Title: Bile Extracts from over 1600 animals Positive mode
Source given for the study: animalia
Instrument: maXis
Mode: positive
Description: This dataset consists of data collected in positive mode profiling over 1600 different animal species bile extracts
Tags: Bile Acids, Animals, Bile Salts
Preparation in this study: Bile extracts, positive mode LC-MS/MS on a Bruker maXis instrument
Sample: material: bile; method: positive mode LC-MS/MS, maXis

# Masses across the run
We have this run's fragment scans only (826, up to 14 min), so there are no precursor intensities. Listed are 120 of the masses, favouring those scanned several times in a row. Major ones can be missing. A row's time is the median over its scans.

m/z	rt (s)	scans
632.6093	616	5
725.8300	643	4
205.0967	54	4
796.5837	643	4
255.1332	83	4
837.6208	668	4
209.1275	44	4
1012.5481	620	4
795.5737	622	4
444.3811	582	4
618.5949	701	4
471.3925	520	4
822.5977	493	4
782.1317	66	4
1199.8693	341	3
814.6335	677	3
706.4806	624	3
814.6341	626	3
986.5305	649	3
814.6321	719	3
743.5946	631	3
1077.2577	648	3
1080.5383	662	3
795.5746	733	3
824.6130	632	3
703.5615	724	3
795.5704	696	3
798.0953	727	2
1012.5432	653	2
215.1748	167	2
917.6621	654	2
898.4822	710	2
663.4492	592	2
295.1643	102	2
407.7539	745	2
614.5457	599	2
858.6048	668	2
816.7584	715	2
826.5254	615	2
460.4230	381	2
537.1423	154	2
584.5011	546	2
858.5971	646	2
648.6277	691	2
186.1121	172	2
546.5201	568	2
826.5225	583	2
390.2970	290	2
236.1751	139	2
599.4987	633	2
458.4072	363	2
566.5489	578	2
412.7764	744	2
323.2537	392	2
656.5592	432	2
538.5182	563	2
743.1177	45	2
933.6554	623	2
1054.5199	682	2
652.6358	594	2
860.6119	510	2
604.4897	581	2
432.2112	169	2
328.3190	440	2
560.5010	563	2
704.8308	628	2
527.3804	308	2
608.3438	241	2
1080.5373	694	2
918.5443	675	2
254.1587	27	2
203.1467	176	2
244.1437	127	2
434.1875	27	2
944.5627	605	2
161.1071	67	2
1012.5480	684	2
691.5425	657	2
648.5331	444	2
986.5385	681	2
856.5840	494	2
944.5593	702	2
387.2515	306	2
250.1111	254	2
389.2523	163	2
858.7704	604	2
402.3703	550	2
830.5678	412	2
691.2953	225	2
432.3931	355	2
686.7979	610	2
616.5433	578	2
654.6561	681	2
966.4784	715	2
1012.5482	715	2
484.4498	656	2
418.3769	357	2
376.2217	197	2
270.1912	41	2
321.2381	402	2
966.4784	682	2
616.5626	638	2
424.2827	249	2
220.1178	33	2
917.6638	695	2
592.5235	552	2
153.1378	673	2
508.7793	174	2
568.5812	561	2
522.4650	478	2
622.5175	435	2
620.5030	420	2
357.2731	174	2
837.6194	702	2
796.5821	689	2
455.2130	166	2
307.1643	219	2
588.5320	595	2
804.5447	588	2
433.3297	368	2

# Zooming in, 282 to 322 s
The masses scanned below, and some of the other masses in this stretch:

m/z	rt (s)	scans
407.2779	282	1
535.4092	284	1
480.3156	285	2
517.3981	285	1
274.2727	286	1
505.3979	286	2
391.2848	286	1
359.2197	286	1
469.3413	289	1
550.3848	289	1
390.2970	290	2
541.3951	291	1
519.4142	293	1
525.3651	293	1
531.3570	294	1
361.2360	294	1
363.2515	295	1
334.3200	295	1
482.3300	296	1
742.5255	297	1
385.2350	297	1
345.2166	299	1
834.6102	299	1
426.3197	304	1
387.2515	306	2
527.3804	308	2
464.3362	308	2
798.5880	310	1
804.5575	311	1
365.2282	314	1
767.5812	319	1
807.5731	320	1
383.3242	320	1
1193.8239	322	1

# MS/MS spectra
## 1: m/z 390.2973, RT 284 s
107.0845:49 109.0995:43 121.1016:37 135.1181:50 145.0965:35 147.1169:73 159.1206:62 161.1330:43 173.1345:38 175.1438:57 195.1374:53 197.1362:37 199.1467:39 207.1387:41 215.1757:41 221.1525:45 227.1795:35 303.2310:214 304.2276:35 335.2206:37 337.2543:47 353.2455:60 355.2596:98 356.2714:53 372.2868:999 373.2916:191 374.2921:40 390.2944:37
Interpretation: The ion is C24H40NO3+. Estimated probability 0.99. Likely class: Steroids and steroid derivatives.
Peak assignments: 372.2868: C24H38NO2+; 355.2596: C24H35O2+; 337.2543: C24H33O+; 303.2310: C20H31O2+; 221.1525: C14H21O2+; 207.1387: C13H19O2+; 195.1374: C12H19O2+; 161.1330: C12H17+; 147.1169: C11H15+; 135.1181: C10H15+; 109.0995: C8H13+; 107.0845: C8H11+

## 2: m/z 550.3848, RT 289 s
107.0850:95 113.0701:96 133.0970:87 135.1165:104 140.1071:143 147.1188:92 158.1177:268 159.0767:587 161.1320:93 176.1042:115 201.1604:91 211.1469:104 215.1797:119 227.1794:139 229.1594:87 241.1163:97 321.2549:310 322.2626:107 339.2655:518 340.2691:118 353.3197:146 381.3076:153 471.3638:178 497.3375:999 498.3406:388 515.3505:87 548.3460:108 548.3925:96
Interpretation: C30H51N3O6, [M+H]+: Citrulline-DCA or an isomer (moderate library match). CC(CCC(=O)NC(CCCNC(N)=O)C(=O)O)C1CCC2C3CCC4CC(O)CCC4(C)C3CC(O)C12C Alternative with the same formula: Citrulline-UDCA (CC(CCC(=O)NC(CCCNC(N)=O)C(=O)O)C1CCC2C3C(O)CC4CC(O)CCC4(C)C3CCC12C).
Peak assignments: 515.3505: C30H47N2O5+; 497.3375: C30H45N2O4+; 321.2549: C19H33N2O2+; 241.1163: C11H17N2O4+; 229.1594: C16H21O+; 227.1794: C17H23+; 215.1797: C16H23+; 211.1469: C16H19+; 201.1604: C10H21N2O2+; 161.1320: C12H17+; 159.0767: C6H11N2O3+; 135.1165: C10H15+; 133.0970: C5H13N2O2+; 113.0701: C5H9N2O+; 107.0850: C8H11+

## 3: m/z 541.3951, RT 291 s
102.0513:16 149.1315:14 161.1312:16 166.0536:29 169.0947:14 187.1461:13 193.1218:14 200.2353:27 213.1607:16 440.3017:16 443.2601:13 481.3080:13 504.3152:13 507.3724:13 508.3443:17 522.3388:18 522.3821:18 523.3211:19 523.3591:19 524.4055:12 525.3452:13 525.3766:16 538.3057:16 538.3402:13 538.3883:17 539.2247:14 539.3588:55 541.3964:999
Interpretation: Ion formula probably C31H54N2NaO4+. This ion alone may not settle the call.

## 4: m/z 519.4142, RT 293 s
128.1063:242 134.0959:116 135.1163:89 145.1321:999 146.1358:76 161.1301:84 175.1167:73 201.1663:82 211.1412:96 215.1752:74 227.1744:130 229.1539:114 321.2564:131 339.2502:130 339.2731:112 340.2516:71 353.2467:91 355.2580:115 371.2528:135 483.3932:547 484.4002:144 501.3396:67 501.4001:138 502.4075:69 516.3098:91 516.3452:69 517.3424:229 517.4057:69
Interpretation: Ion formula probably C31H55N2O4+. Estimated probability 0.88. Likely class: Steroids and steroid derivatives.
Peak assignments: 501.4001: C31H53N2O3+; 483.3932: C31H51N2O2+; 355.2580: C19H35N2O4+; 339.2502: C20H35O4+; 229.1539: C11H21N2O3+; 227.1744: C12H23N2O2+; 215.1752: C11H23N2O2+; 145.1321: C7H17N2O+; 135.1163: C10H15+; 134.0959: C9H12N+; 128.1063: C7H14NO+
Candidates for C31H54N2O4 [M+H]+, with the chance of each: CC(=O)NCCCCCNC(=O)CCC(C)C1CCC2C3CCC4CC(O)CCC4(C)C3CC(O)C12C (in silico) (10%); something else (90%)

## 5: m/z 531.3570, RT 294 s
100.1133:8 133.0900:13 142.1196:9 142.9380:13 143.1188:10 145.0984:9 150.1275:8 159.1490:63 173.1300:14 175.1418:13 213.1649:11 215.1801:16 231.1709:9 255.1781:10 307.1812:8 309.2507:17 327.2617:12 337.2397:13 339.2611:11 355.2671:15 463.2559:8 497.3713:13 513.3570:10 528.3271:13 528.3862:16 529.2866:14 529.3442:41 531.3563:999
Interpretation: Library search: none. Formula: undetermined. Precursor loses H2S to 497.3713. Low-mass fragments fit 150.1275 C10H16N+, 143.1188 C7H15N2O+, 100.1133 C6H14N+.

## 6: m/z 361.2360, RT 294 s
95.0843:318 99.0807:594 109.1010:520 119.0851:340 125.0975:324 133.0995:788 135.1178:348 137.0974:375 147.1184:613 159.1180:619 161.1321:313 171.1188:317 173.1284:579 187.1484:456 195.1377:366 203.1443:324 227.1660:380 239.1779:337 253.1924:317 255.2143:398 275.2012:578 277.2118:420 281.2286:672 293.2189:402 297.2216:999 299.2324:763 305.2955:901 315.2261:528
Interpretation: Ion C22H33O4+, likely [M+H]+ of C22H32O4; structure open. Estimated probability 0.78.
Peak assignments: 297.2216: C21H29O+; 281.2286: C21H29+; 275.2012: C18H27O2+; 253.1924: C19H25+; 239.1779: C18H23+; 203.1443: C14H19O+; 195.1377: C12H19O2+; 187.1484: C14H19+; 161.1321: C12H17+; 159.1180: C12H15+; 135.1178: C10H15+; 133.0995: C10H13+; 119.0851: C9H11+; 109.1010: C8H13+; 99.0807: C6H11O+; 95.0843: C7H11+

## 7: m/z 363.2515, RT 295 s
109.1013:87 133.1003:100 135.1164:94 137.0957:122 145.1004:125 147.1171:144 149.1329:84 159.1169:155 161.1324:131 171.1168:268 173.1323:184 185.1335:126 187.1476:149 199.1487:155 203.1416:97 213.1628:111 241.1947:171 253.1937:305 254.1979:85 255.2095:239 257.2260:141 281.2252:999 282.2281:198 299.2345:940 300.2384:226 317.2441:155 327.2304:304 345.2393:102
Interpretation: The ion is C22H35O4+. Estimated probability 0.99. Likely class: Steroids and steroid derivatives.
Peak assignments: 345.2393: C22H33O3+; 327.2304: C22H31O2+; 317.2441: C21H33O2+; 299.2345: C21H31O+; 281.2252: C21H29+; 257.2260: C19H29+; 255.2095: C19H27+; 253.1937: C19H25+; 241.1947: C18H25+; 213.1628: C16H21+; 203.1416: C14H19O+; 199.1487: C15H19+; 187.1476: C14H19+; 185.1335: C14H17+; 173.1323: C13H17+; 171.1168: C13H15+; 161.1324: C12H17+; 159.1169: C12H15+; 149.1329: C11H17+; 147.1171: C11H15+; 145.1004: C11H13+; 137.0957: C9H13O+; 135.1164: C10H15+; 133.1003: C10H13+; 109.1013: C8H13+

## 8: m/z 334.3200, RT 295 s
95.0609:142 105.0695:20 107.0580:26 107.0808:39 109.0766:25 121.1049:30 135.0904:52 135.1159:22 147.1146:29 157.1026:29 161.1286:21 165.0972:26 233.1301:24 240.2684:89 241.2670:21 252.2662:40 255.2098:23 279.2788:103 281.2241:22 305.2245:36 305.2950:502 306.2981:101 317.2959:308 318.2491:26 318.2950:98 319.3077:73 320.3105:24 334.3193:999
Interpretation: Ion formula probably C21H40N3+. Estimated probability 0.78.
Peak assignments: 334.3193: C21H40N3+ precursor; 317.2959: C21H37N2+; 305.2950: C20H37N2+; 279.2788: C18H35N2+; 252.2662: C17H34N+; 240.2684: C16H34N+; 135.1159: C10H15+; 135.0904: C8H11N2+; 109.0766: C6H9N2+; 105.0695: C8H9+; 95.0609: C5H7N2+

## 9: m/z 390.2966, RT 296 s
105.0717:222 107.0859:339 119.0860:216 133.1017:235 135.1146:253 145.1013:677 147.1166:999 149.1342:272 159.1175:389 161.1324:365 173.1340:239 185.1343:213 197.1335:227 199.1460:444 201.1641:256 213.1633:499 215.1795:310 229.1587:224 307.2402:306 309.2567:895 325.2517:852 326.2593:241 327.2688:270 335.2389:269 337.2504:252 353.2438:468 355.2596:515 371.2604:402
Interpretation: The ion is C24H40NO3+. Estimated probability 0.98. Likely class: Steroids and steroid derivatives.
Peak assignments: 355.2596: C24H35O2+; 337.2504: C24H33O+; 327.2688: C23H35O+; 325.2517: C23H33O+; 309.2567: C23H33+; 307.2402: C23H31+; 229.1587: C16H21O+; 215.1795: C16H23+; 213.1633: C16H21+; 201.1641: C15H21+; 199.1460: C15H19+; 197.1335: C15H17+; 161.1324: C12H17+; 159.1175: C12H15+; 147.1166: C11H15+; 145.1013: C11H13+; 133.1017: C10H13+; 119.0860: C9H11+; 107.0859: C8H11+
Candidates, with the chance of each: CC(CCC(=O)O)C1CCC2C3=CCC4CCCCC4(C)C3CC(=O)C21C as [M+NH4]+ (in silico) (7%); CC(CCC(=O)O)C1CCC2C3CCC4CC(N)CCC4(C)C3CC(=O)C12C as [M+H]+ (in silico) (3%); something else (90%)

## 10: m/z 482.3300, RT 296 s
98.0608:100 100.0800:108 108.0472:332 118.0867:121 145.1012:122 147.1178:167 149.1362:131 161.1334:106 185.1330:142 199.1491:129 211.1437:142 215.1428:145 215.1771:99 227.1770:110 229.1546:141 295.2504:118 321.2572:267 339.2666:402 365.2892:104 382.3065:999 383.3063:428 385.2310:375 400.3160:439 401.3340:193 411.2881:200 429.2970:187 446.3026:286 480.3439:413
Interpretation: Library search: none. Formula: undetermined. Low-mass fragments fit 145.1012 C11H13+, 118.0867 C5H12NO2+.

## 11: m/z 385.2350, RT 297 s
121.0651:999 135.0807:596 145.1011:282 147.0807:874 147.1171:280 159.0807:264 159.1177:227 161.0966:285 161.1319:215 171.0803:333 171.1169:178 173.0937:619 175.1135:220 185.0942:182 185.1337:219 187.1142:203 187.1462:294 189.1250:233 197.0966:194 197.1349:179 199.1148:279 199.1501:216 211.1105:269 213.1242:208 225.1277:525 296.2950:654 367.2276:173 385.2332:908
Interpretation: Ion C24H33O4+, likely [M+H]+ of C24H32O4; structure open. Estimated probability 0.78. Likely class: Steroids and steroid derivatives.
Peak assignments: 385.2332: C24H33O4+ precursor; 367.2276: C24H31O3+; 225.1277: C16H17O+; 211.1105: C15H15O+; 197.0966: C14H13O+; 187.1462: C14H19+; 185.1337: C14H17+; 185.0942: C13H13O+; 171.1169: C13H15+; 171.0803: C12H11O+; 161.1319: C12H17+; 161.0966: C11H13O+; 159.1177: C12H15+; 159.0807: C11H11O+; 147.1171: C11H15+; 147.0807: C10H11O+; 145.1011: C11H13+; 135.0807: C9H11O+; 121.0651: C8H9O+
Candidates for C24H32O4 [M+H]+, with the chance of each: CC(C=CC(=O)O)C1CCC2C3CCC4=CC(=O)C=CC4(C)C3CC(O)C12C (11%); CC12C=CC(=O)C=C1CCC1C2CCC2(C)C1C1CCC1C2(O)CCC(=O)O (4%); something else (85%)

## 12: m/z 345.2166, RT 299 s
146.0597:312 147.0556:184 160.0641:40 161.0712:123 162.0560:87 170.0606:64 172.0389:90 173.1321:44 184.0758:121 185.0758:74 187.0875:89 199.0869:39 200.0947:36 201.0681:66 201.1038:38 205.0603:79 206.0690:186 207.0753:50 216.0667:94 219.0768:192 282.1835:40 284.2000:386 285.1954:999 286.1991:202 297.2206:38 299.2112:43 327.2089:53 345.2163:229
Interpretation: Ion C20H29N2O3+, likely [M+H]+ of C20H28N2O3; structure open. Estimated probability 0.85.
Peak assignments: 345.2163: C20H29N2O3+ precursor; 327.2089: C20H27N2O2+; 299.2112: C19H27N2O+; 285.1954: C18H25N2O+; 284.2000: C19H26NO+; 282.1835: C19H24NO+; 219.0768: C11H11N2O3+; 216.0667: C12H10NO3+; 205.0603: C10H9N2O3+; 187.0875: C11H11N2O+; 184.0758: C12H10NO+; 173.1321: C13H17+; 172.0389: C10H6NO2+; 170.0606: C11H8NO+; 162.0560: C9H8NO2+; 161.0712: C9H9N2O+; 147.0556: C8H7N2O+; 146.0597: C9H8NO+

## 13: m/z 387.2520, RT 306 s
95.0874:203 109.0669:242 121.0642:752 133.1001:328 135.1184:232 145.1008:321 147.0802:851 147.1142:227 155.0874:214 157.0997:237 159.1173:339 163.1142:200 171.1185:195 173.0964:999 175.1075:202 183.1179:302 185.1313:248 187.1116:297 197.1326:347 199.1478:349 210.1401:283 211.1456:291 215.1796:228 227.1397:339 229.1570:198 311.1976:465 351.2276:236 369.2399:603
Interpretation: Ion formula probably C24H35O4+. Estimated probability 0.80.
Peak assignments: 369.2399: C24H33O3+; 311.1976: C21H27O2+; 229.1570: C16H21O+; 215.1796: C16H23+; 199.1478: C15H19+; 197.1326: C15H17+; 187.1116: C13H15O+; 185.1313: C14H17+; 183.1179: C14H15+; 173.0964: C12H13O+; 159.1173: C12H15+; 157.0997: C12H13+; 147.0802: C10H11O+; 145.1008: C11H13+; 133.1001: C10H13+; 121.0642: C8H9O+

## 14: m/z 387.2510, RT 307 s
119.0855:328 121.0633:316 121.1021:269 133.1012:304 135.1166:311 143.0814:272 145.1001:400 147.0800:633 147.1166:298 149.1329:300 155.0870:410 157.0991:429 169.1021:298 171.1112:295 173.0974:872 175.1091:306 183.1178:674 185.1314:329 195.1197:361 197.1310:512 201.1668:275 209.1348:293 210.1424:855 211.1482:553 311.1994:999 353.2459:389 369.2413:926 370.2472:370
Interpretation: The ion is C24H35O4+. Estimated probability 0.92. Likely class: Steroids and steroid derivatives.
Peak assignments: 369.2413: C24H33O3+; 311.1994: C21H27O2+; 211.1482: C16H19+; 197.1310: C15H17+; 185.1314: C14H17+; 183.1178: C14H15+; 173.0974: C12H13O+; 169.1021: C13H13+; 149.1329: C11H17+; 147.1166: C11H15+; 147.0800: C10H11O+; 145.1001: C11H13+; 135.1166: C10H15+; 133.1012: C10H13+; 121.1021: C9H13+; 121.0633: C8H9O+; 119.0855: C9H11+

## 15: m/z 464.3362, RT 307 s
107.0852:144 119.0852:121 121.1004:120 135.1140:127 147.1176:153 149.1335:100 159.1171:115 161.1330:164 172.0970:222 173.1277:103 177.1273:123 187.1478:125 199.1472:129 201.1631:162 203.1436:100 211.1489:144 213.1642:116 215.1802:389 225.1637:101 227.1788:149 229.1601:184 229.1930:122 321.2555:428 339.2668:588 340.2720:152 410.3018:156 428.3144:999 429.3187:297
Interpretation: [M+H]+ of C27H45NO5: Ala-DCA, CC(NC(=O)CCC(C)C1CCC2C3CCC4CC(O)CCC4(C)C3CC(O)C12C)C(=O)O, or an isomer much like it. Estimated probability 0.96. Likely class: Steroids and steroid derivatives.
Peak assignments: 428.3144: C27H42NO3+; 339.2668: C24H35O+; 321.2555: C24H33+; 229.1930: C17H25+; 229.1601: C16H21O+; 227.1788: C17H23+; 225.1637: C17H21+; 215.1802: C16H23+; 213.1642: C16H21+; 211.1489: C16H19+; 203.1436: C14H19O+; 201.1631: C15H21+; 199.1472: C15H19+; 187.1478: C14H19+; 177.1273: C12H17O+; 172.0970: C8H14NO3+; 161.1330: C12H17+; 159.1171: C12H15+; 149.1335: C11H17+; 147.1176: C11H15+; 121.1004: C9H13+; 119.0852: C9H11+; 107.0852: C8H11+
Candidates for C27H45NO5 [M+H]+, with the chance of each: Ala-DCA, CC(NC(=O)CCC(C)C1CCC2C3CCC4CC(O)CCC4(C)C3CC(O)C12C)C(=O)O (17%); CC(CCC(=O)N(C)CC(=O)O)C1CCC2C3C(O)CC4CCCCC4(C)C3CC(O)C12C (4%); CC(CCC(=O)N(C)CC(=O)O)C1CCC2C3CCC4CC(O)CCC4(C)C3CC(O)C12C (3%); something else (76%)

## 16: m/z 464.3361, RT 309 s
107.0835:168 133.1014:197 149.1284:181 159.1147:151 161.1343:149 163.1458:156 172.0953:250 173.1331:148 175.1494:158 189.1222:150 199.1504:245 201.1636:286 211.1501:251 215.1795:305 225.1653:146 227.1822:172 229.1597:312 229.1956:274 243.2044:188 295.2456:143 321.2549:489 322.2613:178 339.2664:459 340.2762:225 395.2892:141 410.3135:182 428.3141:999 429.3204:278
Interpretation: Likely Ala-DCA, CC(NC(=O)CCC(C)C1CCC2C3CCC4CC(O)CCC4(C)C3CC(O)C12C)C(=O)O or a close isomer (C27H45NO5, [M+H]+). Estimated probability 0.88. Likely class: Steroids and steroid derivatives. This scan alone may not settle the call.
Peak assignments: 428.3141: C27H42NO3+; 339.2664: C24H35O+; 322.2613: C16H36NO5+; 321.2549: C24H33+; 229.1956: C17H25+; 229.1597: C16H21O+; 225.1653: C17H21+; 215.1795: C16H23+; 201.1636: C15H21+; 175.1494: C13H19+; 173.1331: C13H17+; 172.0953: C8H14NO3+; 133.1014: C10H13+
Candidates for C27H45NO5 [M+H]+, with the chance of each: Ala-DCA, CC(NC(=O)CCC(C)C1CCC2C3CCC4CC(O)CCC4(C)C3CC(O)C12C)C(=O)O (15%); CC(CCC(=O)N(C)CC(=O)O)C1CCC2C3C(O)CC4CCCCC4(C)C3CC(O)C12C (4%); CC(CCC(=O)N(C)CC(=O)O)C1CCC2C3CCC4CC(O)CCC4(C)C3CC(O)C12C (3%); something else (78%)

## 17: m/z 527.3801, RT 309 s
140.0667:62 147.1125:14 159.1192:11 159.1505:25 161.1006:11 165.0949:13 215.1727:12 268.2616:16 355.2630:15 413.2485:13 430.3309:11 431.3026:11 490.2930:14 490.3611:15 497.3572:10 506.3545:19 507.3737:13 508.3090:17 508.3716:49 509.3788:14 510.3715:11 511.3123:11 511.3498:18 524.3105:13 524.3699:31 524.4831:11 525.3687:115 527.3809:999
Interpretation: The ion is C30H52N2NaO4+. This ion alone may not settle the call.

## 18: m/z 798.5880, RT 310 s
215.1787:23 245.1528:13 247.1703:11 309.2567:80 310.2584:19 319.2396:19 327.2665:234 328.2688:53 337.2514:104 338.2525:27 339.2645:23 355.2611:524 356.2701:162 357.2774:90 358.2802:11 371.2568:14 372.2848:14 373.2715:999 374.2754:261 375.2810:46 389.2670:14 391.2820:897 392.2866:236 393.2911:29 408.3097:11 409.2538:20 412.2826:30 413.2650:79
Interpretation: Ion formula probably C48H80NO8+. This ion alone may not settle the call. Estimated probability 0.88.
Peak assignments: 413.2650: C26H37O4+; 391.2820: C24H39O4+; 373.2715: C24H37O3+; 357.2774: C24H37O2+; 355.2611: C24H35O2+; 337.2514: C24H33O+; 327.2665: C23H35O+; 309.2567: C23H33+

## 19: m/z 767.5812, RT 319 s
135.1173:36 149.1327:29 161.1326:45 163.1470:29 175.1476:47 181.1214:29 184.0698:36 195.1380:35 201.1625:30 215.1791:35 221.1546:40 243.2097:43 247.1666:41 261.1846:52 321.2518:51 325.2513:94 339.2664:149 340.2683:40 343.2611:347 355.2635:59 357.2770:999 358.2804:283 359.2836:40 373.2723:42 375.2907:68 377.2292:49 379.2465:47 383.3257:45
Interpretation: Ion C48H79O7+, likely [M+H]+ of C48H78O7; structure open. Estimated probability 0.87. Likely class: Steroids and steroid derivatives.
Peak assignments: 379.2465: C22H35O5+; 375.2907: C24H39O3+; 373.2723: C24H37O3+; 357.2770: C24H37O2+; 355.2635: C24H35O2+; 343.2611: C23H35O2+; 339.2664: C24H35O+; 325.2513: C23H33O+; 261.1846: C17H25O2+; 247.1666: C16H23O2+; 243.2097: C18H27+; 221.1546: C14H21O2+; 175.1476: C13H19+; 161.1326: C12H17+
Candidates for C48H78O7 [M+H]+, with the chance of each: CC(CCC(=O)OC1CCC2(C)C(C1)CC(O)C1C2CCC2(C)C(C(C)CCC(=O)O)CCC12)C1CCC2C3C(O)CC4CC(O)CCC4(C)C3CCC12C (12%); CC(CCC(=O)OC1CCC2(C)C(CCC3C2CC(O)C2(C)C(C(C)CCC(=O)O)CCC32)C1)C1CCC2C3CCC4CC(O)CCC4(C)C3CC(O)C12C (8%); CC(CCC(=O)O)C1CCC2C3C(O)CC4CC(OC(=O)CCC(C)C5CCC6C7CCC8CC(O)CCC8(C)C7CC(O)C56C)CCC4(C)C3CCC12C (3%); CC(CCC(=O)OC1CCC2(C)C(C1)CC(O)C1C2CCC2(C)C(C(C)CCC(=O)O)CCC12)C1CCC2C3CC(O)C4CC(O)CCC4(C)C3CCC12C (3%); CC(CCC(=O)OC1CC2CC(O)CCC2(C)C2CCC3(C)C(C(C)CCC(=O)O)CCC3C12)C1CCC2C3C(O)CC4CC(O)CCC4(C)C3CCC12C (3%); something else (71%)

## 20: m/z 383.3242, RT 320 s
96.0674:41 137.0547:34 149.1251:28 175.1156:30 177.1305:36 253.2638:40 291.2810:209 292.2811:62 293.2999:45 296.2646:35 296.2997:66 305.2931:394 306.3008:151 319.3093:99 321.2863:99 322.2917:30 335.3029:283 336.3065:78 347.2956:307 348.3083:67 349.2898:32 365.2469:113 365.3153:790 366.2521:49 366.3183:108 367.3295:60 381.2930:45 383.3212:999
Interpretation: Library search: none. Formula: undetermined. Precursor loses H2O to 365.3153, CH2O2 + H2O to 319.3093.

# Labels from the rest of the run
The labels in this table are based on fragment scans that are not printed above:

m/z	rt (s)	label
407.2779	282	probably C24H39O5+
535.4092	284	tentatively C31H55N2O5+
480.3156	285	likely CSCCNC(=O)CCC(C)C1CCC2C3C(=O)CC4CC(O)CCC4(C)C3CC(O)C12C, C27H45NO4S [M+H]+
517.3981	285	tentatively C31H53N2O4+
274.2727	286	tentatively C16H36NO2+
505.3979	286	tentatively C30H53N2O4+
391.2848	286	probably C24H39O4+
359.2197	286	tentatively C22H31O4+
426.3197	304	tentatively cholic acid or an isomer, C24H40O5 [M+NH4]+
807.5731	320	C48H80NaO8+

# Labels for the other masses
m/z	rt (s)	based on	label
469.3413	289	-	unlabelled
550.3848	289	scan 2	tentatively Citrulline-DCA or an isomer, C30H51N3O6 [M+H]+
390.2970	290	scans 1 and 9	C24H40NO3+
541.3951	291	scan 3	tentatively C31H54N2NaO4+
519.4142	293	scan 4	tentatively C31H55N2O4+
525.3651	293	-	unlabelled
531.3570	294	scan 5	unlabelled
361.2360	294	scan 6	probably C22H32O4 [M+H]+
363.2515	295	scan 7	C22H35O4+
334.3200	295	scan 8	tentatively C21H40N3+
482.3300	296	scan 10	unlabelled
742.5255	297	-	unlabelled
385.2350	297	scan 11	probably C24H32O4 [M+H]+
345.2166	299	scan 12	probably C20H28N2O3 [M+H]+
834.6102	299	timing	probably [2M+NH4]+ of the molecule that gives 426.3197 (tentatively cholic acid or an isomer)
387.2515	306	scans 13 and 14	tentatively C24H35O4+
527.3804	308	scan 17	probably C30H52N2NaO4+
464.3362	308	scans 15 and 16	Ala-DCA or an isomer, C27H45NO5 [M+H]+
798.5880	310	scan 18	tentatively C48H80NO8+
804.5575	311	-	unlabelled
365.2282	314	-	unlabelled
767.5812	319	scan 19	probably C48H78O7 [M+H]+
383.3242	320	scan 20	unlabelled
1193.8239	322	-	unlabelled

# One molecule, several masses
- At 304 s, 2 masses probably come from one molecule, tentatively cholic acid or an isomer (C24H40O5): 426.3197 [M+NH4]+ and 834.6102 [2M+NH4]+.